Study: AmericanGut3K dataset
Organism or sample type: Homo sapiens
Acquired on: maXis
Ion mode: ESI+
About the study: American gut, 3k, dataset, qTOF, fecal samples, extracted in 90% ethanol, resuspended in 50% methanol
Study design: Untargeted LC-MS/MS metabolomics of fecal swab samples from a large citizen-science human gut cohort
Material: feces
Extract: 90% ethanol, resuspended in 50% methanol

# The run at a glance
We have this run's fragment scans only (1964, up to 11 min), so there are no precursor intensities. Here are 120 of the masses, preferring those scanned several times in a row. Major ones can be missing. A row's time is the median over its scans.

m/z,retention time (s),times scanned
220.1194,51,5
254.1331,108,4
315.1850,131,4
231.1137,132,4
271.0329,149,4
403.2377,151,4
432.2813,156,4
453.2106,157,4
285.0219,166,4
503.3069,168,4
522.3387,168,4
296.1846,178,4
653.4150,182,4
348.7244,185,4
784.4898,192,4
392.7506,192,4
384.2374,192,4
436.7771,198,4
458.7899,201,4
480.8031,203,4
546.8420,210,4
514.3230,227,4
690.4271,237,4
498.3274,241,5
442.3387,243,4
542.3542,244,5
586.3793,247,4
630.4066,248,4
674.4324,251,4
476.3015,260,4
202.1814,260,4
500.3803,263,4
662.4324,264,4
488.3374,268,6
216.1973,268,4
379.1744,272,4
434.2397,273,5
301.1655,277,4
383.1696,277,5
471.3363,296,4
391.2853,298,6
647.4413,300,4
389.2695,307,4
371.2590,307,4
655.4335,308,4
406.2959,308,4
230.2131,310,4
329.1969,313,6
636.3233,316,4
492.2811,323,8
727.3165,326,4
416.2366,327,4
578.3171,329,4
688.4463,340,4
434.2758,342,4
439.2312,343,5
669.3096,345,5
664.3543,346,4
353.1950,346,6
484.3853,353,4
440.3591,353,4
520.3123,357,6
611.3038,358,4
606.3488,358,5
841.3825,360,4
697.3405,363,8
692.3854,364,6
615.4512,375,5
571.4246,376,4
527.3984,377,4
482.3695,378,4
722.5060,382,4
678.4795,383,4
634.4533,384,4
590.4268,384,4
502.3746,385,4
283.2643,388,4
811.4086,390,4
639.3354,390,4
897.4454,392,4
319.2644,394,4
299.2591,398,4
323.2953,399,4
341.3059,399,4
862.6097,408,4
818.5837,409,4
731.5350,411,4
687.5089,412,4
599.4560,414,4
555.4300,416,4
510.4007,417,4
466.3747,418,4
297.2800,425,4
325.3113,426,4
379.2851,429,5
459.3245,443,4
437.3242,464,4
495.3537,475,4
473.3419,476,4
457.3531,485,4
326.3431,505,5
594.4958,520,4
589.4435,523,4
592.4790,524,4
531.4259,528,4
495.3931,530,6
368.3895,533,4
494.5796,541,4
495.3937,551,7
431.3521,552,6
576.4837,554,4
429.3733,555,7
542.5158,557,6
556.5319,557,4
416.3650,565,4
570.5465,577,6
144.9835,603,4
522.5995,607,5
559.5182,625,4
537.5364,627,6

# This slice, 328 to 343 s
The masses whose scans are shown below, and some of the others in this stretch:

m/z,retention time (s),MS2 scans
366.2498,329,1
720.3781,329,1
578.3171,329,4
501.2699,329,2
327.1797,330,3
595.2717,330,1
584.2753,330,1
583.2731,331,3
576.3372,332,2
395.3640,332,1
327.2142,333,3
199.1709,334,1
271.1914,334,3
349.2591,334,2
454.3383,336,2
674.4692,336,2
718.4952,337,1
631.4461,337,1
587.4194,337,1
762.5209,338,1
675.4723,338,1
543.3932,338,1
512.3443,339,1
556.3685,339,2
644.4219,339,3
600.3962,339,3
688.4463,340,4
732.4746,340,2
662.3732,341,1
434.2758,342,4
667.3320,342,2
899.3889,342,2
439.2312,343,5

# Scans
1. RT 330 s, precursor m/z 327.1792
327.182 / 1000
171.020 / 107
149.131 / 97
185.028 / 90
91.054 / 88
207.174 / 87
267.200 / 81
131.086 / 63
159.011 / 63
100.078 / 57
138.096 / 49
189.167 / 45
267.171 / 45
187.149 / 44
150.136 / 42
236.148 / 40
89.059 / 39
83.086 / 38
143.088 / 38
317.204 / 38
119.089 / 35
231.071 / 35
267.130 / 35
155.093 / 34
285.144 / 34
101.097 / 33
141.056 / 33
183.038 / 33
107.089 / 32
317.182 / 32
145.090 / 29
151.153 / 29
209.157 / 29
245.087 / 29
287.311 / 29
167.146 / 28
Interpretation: Low-mass fragments fit 131.086 C10H11+, 101.097 C6H13O+, 91.054 C7H7+, 89.059 C4H9O2+, 83.086 C6H11+.

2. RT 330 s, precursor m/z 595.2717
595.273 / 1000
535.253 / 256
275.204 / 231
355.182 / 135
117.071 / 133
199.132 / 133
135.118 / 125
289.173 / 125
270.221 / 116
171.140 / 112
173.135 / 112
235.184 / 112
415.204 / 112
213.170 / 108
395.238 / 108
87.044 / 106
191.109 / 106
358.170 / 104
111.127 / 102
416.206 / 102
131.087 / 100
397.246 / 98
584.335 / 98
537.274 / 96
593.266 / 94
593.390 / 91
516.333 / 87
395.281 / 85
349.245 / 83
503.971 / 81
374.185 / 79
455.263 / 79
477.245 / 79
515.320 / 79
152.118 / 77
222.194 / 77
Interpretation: Ion formula probably C28H44NaO12+. A better scan would help confirm this.

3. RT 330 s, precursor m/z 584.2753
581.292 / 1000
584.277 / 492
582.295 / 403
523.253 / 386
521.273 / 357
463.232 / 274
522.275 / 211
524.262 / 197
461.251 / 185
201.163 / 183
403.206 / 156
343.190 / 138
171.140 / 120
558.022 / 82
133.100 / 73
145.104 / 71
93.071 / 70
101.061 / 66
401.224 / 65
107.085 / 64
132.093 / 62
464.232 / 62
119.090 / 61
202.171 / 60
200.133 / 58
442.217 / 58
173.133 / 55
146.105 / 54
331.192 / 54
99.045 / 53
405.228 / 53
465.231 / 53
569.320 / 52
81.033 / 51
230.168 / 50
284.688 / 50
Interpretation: Ion formula probably C27H44NaO12+. What was isolated is the M+1 isotope of that ion.

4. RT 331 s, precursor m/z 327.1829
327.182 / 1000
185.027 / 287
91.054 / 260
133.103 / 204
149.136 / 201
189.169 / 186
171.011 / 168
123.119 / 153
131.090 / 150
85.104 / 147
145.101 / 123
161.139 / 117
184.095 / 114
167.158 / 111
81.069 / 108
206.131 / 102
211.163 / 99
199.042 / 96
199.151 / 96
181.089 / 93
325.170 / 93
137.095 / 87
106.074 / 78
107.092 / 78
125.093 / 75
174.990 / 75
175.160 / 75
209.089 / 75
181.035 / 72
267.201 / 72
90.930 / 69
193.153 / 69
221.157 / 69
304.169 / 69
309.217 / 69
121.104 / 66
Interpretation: Low-mass fragments fit 161.139 C6H17N4O+, 145.101 C11H13+, 91.054 C7H7+.

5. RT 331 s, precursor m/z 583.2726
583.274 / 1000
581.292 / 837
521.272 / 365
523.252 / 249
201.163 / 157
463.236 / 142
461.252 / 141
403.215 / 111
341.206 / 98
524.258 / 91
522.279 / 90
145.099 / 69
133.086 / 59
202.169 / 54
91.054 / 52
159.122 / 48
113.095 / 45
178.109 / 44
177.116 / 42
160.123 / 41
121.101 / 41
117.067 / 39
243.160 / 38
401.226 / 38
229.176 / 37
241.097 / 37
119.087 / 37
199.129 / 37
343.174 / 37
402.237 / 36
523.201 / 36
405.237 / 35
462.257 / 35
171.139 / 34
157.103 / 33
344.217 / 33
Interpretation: Ion formula probably C27H44NaO12+. A better scan would help confirm this. Confidence 0.79.
Assigned peaks: 583.274: precursor | 522.279: C26H43NaO9+• | 521.272: C26H42NaO9+ (loss of CH2O3) | 403.215: C16H35O11+ (loss of C11H9NaO) | 341.206: C20H30NaO3+ | 243.160: C13H23O4+ | 201.163: C15H21+ | 199.129: C9H20NaO3+ | 121.101: C9H13+ | 91.054: C7H7+

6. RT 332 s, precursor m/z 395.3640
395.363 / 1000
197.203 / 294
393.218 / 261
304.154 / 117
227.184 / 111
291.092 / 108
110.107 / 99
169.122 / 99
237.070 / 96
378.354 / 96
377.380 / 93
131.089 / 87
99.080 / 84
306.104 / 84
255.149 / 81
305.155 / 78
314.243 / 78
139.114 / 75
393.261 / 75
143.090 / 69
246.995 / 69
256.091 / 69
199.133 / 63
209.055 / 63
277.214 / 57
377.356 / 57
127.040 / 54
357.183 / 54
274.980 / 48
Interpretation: Ion formula probably C24H47N2O2+. A better scan would help confirm this.

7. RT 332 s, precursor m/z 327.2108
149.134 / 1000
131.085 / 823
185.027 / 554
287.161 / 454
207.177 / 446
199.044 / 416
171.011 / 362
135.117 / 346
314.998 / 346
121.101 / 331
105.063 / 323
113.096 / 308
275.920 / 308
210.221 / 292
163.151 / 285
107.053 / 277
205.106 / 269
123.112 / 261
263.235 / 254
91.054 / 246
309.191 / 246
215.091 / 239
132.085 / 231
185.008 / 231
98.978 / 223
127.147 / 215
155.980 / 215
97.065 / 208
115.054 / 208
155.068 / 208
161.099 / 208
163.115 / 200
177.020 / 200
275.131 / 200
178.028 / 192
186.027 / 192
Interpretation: Low-mass fragments fit 135.117 C10H15+, 131.085 C10H11+, 127.147 C9H19+, 121.101 C9H13+, 115.054 C9H7+, 113.096 C7H13O+, 91.054 C7H7+.

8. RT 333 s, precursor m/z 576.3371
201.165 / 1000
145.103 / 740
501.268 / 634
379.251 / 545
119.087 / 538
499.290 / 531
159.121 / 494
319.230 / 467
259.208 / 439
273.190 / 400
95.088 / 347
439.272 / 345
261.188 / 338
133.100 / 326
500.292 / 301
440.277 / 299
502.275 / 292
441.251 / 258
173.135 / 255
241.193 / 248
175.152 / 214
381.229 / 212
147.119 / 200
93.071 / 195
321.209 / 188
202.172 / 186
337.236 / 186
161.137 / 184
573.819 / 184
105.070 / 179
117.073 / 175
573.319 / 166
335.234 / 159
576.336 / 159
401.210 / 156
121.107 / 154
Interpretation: Low-mass fragments fit 105.070 C8H9+.

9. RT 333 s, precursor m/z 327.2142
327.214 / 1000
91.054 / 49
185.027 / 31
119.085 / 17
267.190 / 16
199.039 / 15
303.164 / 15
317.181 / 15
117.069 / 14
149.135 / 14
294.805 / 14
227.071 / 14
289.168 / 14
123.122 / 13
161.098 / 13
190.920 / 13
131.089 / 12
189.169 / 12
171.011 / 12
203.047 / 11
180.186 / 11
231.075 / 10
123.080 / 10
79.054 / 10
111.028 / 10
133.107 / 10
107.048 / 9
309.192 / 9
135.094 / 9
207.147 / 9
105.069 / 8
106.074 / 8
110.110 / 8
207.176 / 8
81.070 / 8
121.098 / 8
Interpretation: Ion formula C16H32NaO5+; adduct and structure open. This ion alone may not settle the call.

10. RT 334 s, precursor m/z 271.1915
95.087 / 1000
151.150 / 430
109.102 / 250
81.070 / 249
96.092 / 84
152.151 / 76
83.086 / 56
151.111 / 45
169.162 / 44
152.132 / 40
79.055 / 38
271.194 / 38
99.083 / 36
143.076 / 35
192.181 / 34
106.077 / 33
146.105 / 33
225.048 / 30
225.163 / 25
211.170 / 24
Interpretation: Ion formula C15H27O4+; adduct and structure open. A better scan would help confirm this.

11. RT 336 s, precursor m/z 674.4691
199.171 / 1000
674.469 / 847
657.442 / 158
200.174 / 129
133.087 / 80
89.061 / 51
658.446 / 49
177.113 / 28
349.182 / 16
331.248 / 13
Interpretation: Ion formula probably C32H68NO13+. This spectrum alone may not be enough to confirm it.

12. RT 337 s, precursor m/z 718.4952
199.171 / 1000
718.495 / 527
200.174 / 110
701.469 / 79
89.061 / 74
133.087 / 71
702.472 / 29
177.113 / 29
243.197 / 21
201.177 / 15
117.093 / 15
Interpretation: Ion formula probably C34H72NO14+. This ion alone may not settle the call.

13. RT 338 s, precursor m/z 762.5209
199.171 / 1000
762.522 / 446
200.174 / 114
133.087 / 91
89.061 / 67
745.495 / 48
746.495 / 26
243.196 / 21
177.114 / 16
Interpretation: Ion formula probably C36H76NO15+. This ion alone may not settle the call.

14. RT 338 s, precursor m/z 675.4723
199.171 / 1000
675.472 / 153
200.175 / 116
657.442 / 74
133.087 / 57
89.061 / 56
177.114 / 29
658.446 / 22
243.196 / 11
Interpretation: Ion formula C32H68NO13+; adduct and structure open. What was isolated is the M+1 isotope of that ion.

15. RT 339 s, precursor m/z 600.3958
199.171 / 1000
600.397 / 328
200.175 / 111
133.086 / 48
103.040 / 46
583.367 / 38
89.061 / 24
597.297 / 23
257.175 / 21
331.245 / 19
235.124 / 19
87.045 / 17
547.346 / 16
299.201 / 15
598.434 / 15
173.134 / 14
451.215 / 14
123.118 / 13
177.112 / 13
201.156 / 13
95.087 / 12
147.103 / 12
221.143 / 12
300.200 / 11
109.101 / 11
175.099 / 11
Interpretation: Ion formula probably C28H58NO12+. A better scan would help confirm this.

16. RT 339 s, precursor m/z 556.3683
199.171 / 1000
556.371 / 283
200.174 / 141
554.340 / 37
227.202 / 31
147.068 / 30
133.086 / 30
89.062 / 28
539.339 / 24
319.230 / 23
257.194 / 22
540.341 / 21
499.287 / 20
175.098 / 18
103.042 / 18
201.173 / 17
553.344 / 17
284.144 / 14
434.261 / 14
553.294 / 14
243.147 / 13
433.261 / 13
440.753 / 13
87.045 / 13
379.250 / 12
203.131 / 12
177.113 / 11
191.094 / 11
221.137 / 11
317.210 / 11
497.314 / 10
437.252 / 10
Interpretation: Ion formula probably C26H54NO11+. A better scan would help confirm this.

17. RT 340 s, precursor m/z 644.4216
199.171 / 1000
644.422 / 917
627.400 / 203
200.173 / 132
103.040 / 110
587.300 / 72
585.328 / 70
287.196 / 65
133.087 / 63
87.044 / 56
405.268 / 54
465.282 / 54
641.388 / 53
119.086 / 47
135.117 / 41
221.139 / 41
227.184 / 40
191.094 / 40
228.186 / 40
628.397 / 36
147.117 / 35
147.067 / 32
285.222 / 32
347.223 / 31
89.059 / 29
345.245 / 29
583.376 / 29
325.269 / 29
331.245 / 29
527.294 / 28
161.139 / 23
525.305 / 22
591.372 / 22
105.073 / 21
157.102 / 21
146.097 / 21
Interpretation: Ion formula probably C30H62NO13+. A better scan would help confirm this.

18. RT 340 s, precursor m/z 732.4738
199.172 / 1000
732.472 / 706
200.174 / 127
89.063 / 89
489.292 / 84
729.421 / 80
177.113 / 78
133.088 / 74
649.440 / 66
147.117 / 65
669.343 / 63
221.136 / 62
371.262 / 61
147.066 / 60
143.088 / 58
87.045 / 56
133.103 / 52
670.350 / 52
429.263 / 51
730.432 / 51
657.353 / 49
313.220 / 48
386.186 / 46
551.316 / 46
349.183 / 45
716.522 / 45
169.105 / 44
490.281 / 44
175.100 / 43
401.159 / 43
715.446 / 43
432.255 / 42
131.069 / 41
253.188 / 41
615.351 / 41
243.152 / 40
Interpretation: Ion formula C34H70NO15+; adduct and structure open. A better scan would help confirm this. Some main peaks are unassigned, so the spectrum may be mixed.

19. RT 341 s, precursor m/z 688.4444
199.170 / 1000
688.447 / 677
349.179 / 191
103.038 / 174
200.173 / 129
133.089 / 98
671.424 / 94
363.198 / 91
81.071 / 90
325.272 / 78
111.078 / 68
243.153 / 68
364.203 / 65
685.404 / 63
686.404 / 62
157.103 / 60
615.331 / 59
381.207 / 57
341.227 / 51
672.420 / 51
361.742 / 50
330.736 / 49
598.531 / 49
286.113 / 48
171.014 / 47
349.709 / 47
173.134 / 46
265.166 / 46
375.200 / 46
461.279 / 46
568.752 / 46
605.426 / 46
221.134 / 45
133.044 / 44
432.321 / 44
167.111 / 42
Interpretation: Ion formula probably C32H66NO14+. A better scan would help confirm this.

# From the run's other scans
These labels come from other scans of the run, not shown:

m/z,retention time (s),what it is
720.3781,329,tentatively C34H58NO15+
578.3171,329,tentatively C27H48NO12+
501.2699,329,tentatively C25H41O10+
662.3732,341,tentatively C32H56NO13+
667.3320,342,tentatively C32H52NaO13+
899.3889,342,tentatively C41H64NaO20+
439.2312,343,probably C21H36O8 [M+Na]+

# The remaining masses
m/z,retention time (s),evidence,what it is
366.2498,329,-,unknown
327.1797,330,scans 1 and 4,unknown
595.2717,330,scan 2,tentatively C28H44NaO12+
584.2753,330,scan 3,perhaps an isotope peak of C27H44NaO12+
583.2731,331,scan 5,tentatively C27H44NaO12+
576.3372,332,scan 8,unknown
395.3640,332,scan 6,tentatively C24H47N2O2+
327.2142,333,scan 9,probably C16H32NaO5+
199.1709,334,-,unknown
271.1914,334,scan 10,probably C15H27O4+
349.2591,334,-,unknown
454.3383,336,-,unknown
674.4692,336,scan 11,tentatively C32H68NO13+
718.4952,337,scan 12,tentatively C34H72NO14+
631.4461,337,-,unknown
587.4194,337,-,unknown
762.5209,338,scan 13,tentatively C36H76NO15+
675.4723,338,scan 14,perhaps an isotope peak of C32H68NO13+
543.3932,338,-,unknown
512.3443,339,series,"likely an ethoxylated polymer, one of a series with steps of C2H4O"
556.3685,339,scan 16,"tentatively C26H54NO11+, in a PEG-type series, so probably a contaminant"
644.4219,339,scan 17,"tentatively C30H62NO13+, in a PEG-type series, so probably a contaminant"
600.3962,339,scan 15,"tentatively C28H58NO12+, in a PEG-type series, so probably a contaminant"
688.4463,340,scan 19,"tentatively C32H66NO14+, in a PEG-type series, so probably a contaminant"
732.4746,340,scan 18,"probably C34H70NO15+ (the spectrum may be mixed), in a PEG-type series, so probably a contaminant"
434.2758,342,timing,probably [M+NH4]+ of the molecule that gives 439.2312 (C21H36O8)

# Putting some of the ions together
- At 343 s, 2 masses probably come from one molecule, C21H36O8: 439.2312 [M+Na]+ and 434.2758 [M+NH4]+.